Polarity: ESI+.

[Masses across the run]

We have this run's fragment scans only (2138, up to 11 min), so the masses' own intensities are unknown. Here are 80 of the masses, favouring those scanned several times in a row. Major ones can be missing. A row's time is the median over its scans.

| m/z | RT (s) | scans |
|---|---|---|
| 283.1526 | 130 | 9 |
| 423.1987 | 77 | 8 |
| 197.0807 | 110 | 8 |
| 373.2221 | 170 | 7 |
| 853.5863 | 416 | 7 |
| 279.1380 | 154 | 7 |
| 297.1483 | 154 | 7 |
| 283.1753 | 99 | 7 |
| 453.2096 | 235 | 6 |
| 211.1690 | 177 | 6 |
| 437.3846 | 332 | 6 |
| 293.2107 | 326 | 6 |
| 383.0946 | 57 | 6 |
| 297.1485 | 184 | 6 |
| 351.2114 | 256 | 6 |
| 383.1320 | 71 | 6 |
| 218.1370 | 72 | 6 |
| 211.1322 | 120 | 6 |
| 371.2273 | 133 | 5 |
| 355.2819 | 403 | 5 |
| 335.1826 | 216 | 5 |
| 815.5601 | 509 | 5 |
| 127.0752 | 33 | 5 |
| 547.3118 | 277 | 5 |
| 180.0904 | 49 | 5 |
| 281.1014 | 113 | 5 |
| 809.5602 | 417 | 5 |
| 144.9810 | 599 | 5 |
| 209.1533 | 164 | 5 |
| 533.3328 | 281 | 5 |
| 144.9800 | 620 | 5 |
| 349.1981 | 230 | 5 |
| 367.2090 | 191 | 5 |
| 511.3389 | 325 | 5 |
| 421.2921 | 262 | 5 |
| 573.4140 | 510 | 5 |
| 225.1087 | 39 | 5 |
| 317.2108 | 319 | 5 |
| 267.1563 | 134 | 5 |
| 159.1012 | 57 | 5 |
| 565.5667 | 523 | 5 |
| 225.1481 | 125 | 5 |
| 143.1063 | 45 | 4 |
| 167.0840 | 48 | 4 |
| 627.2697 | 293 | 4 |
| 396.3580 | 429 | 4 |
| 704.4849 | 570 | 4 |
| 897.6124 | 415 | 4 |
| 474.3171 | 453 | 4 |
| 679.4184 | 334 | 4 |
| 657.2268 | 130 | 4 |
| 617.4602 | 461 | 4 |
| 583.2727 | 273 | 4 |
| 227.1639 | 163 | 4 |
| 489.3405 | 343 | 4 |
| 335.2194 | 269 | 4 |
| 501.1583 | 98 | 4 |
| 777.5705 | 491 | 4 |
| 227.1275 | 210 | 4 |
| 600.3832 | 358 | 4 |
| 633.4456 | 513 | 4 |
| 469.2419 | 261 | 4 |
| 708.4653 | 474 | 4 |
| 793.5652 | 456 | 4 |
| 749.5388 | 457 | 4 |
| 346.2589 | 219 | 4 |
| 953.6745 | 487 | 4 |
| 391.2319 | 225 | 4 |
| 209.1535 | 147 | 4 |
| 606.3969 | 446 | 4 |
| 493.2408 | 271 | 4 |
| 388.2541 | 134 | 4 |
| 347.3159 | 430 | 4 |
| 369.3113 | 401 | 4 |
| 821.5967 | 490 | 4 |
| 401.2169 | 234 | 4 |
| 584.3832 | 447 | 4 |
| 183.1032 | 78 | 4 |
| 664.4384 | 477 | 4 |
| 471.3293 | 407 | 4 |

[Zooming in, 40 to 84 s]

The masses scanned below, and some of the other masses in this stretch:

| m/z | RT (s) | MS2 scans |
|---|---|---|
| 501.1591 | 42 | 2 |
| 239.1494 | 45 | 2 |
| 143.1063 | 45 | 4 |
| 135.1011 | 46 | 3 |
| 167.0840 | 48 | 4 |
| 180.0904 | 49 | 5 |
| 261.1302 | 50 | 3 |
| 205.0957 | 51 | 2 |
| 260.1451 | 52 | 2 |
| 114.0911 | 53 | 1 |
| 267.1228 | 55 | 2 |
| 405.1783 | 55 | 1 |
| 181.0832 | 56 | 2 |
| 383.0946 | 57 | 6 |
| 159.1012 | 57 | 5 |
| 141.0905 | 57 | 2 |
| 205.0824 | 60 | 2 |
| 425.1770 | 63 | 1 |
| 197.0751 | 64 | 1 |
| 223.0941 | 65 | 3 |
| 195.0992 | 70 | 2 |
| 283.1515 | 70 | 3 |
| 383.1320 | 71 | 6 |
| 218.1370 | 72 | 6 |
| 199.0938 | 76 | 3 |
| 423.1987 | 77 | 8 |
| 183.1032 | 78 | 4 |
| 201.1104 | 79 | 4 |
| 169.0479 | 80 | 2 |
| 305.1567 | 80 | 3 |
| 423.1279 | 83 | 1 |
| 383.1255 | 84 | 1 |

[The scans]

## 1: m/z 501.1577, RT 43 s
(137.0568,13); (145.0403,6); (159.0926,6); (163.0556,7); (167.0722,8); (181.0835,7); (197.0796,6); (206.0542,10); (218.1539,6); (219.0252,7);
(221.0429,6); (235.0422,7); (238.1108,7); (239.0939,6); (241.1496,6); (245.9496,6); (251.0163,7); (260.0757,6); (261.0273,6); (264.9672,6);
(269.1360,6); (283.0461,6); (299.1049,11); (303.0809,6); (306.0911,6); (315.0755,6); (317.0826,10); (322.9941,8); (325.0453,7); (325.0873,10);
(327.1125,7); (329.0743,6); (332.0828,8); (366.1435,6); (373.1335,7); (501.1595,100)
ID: Tentative composition C20H30NaO13+. This spectrum alone may not be enough to confirm it.

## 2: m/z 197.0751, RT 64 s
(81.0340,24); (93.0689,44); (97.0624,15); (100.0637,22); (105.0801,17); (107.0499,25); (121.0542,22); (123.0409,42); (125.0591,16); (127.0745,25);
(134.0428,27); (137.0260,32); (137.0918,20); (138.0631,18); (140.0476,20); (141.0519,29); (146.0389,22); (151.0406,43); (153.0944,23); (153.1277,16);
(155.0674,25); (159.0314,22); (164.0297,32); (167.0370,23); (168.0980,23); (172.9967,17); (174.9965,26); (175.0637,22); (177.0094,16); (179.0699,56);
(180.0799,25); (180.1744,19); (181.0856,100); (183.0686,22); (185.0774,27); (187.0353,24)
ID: Small ions: 81.0340 C5H5O+. No formula scored well. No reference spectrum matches.

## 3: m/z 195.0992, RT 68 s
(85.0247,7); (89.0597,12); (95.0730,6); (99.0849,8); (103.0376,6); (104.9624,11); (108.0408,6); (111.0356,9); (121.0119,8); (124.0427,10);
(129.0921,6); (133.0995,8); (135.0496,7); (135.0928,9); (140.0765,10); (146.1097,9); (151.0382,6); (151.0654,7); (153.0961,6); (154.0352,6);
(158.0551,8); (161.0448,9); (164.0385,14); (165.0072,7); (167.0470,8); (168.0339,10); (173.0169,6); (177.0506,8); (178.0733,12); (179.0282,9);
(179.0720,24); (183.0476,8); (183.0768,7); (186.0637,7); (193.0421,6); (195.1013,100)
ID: Losses from the precursor: NH3 to 178.0733. Small ions: 89.0597 C4H9O2+. Possible markers: 89.0597 (polyethylene glycol unit). No formula scored well. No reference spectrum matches.

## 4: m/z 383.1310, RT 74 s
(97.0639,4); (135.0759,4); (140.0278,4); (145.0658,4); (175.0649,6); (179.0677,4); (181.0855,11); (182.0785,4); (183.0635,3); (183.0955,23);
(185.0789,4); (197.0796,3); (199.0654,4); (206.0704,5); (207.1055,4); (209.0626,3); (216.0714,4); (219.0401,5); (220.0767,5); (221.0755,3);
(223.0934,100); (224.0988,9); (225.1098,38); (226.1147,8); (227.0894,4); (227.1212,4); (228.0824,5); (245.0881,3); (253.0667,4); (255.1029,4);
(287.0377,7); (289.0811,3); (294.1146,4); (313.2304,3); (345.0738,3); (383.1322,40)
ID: Tentative composition C16H24NaO9+. Confidence 0.77.
Peaks:
181.0855 = C10H13O3+
223.0934 = C10H16NaO4+
225.1098 = C10H18NaO4+
287.0377 = C9H12NaO9+ (loss of C7H12)
383.1322 = precursor

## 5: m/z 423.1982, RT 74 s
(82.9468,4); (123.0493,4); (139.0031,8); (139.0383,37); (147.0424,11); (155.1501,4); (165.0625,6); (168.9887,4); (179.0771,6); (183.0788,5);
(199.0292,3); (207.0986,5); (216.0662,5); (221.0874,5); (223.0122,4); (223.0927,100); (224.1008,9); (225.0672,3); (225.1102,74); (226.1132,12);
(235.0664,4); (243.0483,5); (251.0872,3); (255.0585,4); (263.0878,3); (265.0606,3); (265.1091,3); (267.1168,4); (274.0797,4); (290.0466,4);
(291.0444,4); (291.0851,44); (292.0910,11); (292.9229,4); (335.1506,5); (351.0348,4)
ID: Tentative composition C20H32NaO8+. Confidence 0.86.
Peaks:
139.0383 = C7H7O3+
207.0986 = C10H16NaO3+
223.0927 = C10H16NaO4+
225.1102 = C10H18NaO4+

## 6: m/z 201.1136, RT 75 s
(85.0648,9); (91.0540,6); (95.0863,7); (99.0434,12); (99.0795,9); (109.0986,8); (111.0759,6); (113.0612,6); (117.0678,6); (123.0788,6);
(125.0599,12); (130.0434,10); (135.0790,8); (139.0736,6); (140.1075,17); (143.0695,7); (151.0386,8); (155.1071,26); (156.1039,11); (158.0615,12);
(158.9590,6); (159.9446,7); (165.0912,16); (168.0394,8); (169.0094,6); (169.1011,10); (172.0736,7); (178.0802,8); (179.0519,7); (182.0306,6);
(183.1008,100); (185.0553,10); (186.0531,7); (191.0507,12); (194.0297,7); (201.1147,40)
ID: Losses from the precursor: 2 H2O to 165.0912, CH2O2 to 155.1071. Small ions: 169.1011 C13H13+, 155.1071 C9H15O2+, 125.0599 C7H9O2+, 85.0648 C5H9O+. No formula scored well. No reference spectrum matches.

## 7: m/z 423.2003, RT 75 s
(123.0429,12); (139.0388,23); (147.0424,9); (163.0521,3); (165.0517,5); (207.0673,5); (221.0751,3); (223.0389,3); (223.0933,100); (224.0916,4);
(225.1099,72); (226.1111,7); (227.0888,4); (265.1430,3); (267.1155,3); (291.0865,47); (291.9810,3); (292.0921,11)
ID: Tentative composition C20H32NaO8+. Confidence 0.86. Likely class: Macrolides and analogues.
Peaks:
123.0429 = C7H7O2+
139.0388 = C7H7O3+
165.0517 = C7H10NaO3+
223.0933 = C10H16NaO4+
225.1099 = C10H18NaO4+
227.0888 = C9H16NaO5+

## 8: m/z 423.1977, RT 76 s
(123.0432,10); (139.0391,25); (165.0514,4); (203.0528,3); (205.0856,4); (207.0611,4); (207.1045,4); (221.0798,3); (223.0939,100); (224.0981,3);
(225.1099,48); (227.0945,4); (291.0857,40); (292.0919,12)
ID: Tentative composition C20H32NaO8+. Confidence 0.86. Likely class: Macrolides and analogues.
Peaks:
123.0432 = C7H7O2+
139.0391 = C7H7O3+
223.0939 = C10H16NaO4+
225.1099 = C10H18NaO4+

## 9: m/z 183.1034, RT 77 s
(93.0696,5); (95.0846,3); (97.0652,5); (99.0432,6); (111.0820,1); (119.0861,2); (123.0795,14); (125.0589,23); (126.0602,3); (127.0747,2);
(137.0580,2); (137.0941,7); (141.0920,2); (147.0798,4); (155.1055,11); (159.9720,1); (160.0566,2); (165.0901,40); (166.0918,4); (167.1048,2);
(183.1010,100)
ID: Small ions: 97.0652 C6H9O+. No formula scored well. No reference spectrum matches.

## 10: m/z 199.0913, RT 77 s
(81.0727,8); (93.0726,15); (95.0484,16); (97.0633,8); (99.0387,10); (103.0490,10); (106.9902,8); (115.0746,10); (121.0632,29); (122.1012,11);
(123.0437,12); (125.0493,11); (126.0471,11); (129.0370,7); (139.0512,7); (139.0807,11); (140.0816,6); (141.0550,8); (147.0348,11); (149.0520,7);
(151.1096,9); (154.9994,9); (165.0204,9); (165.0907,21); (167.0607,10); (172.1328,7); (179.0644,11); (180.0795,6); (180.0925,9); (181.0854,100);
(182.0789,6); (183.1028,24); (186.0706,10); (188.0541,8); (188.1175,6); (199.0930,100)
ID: No formula scored well. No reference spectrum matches.

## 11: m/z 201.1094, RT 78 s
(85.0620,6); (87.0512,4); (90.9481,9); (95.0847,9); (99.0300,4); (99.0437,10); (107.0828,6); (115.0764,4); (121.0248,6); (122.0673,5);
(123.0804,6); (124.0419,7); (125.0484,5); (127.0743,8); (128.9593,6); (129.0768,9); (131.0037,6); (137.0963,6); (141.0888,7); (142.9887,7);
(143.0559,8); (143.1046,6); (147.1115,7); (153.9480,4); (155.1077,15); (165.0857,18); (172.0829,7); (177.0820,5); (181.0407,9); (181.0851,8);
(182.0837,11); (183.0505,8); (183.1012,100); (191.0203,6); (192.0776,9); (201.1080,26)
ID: Small ions: 95.0847 C7H11+. No formula scored well. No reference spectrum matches.

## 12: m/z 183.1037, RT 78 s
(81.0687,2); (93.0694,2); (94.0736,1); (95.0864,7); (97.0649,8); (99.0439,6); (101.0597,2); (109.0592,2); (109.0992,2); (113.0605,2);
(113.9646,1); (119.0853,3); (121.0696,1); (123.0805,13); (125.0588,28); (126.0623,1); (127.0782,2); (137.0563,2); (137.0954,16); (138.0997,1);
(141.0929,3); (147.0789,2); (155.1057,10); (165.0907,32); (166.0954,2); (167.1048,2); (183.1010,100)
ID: Small ions: 97.0649 C6H9O+. No formula scored well. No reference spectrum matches.

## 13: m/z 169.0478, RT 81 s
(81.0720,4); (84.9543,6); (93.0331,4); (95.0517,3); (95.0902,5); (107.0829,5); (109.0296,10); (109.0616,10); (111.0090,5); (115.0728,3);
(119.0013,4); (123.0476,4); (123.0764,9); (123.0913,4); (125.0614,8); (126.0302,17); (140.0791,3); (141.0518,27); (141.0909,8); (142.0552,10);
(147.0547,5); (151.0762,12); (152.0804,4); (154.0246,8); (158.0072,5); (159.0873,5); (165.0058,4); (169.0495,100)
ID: Losses from the precursor: CO to 141.0518. Small ions: 93.0331 C6H5O+. No formula scored well. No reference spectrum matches.

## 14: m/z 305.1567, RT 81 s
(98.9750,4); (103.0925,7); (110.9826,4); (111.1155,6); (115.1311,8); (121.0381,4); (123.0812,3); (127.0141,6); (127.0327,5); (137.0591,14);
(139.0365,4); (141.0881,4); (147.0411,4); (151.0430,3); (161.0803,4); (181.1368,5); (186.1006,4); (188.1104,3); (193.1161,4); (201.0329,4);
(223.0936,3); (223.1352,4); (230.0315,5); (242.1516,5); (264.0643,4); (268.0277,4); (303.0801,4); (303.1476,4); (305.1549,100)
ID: Tentative composition C12H26NaO7+. This ion alone may not settle the call.

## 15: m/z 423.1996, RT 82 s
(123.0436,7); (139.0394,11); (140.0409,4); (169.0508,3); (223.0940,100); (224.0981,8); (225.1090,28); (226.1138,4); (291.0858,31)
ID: Tentative composition C20H32NaO8+. Confidence 0.86. Likely class: Macrolides and analogues.
Peaks:
123.0436 = C7H7O2+
139.0394 = C7H7O3+
223.0940 = C10H16NaO4+
225.1090 = C10H18NaO4+

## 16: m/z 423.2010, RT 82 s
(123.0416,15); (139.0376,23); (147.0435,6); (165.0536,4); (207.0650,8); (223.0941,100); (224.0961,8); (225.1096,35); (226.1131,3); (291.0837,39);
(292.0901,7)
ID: Tentative composition C20H32NaO8+. Confidence 0.86. Likely class: Macrolides and analogues.
Peaks:
123.0416 = C5H8NaO2+
147.0435 = C9H7O2+
165.0536 = C9H9O3+
207.0650 = C11H11O4+
223.0941 = C10H16NaO4+
225.1096 = C10H18NaO4+
291.0837 = C13H16NaO6+

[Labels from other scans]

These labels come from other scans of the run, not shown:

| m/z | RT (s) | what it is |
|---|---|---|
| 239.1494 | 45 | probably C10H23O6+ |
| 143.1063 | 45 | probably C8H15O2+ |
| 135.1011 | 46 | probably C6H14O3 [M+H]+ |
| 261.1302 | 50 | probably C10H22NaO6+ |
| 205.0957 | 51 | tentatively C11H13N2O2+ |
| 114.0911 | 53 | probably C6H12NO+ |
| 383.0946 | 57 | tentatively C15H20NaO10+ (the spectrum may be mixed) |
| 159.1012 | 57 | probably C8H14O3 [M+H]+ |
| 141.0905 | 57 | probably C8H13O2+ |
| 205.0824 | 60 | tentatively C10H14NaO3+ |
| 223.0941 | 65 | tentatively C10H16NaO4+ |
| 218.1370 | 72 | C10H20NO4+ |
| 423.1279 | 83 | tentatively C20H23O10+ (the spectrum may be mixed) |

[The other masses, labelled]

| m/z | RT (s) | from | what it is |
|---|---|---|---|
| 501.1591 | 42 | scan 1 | tentatively C20H30NaO13+ |
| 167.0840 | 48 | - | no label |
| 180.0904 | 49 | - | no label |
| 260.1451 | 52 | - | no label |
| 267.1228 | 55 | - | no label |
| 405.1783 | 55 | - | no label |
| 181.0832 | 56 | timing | probably [M+Na]+ of the molecule that gives 159.1012 (C8H14O3) |
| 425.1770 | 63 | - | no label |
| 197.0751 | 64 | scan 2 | no label |
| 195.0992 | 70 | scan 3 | no label |
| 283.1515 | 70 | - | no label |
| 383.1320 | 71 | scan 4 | tentatively C16H24NaO9+ |
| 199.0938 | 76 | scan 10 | no label |
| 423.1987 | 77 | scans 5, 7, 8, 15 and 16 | tentatively C20H32NaO8+ |
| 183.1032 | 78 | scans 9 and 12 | no label |
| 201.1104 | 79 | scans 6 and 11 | no label |
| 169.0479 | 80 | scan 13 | no label |
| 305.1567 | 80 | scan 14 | tentatively C12H26NaO7+ |
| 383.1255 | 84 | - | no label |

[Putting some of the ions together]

- At 57 s, 2 masses probably come from one molecule, C8H14O3: 159.1012 [M+H]+ and 181.0832 [M+Na]+.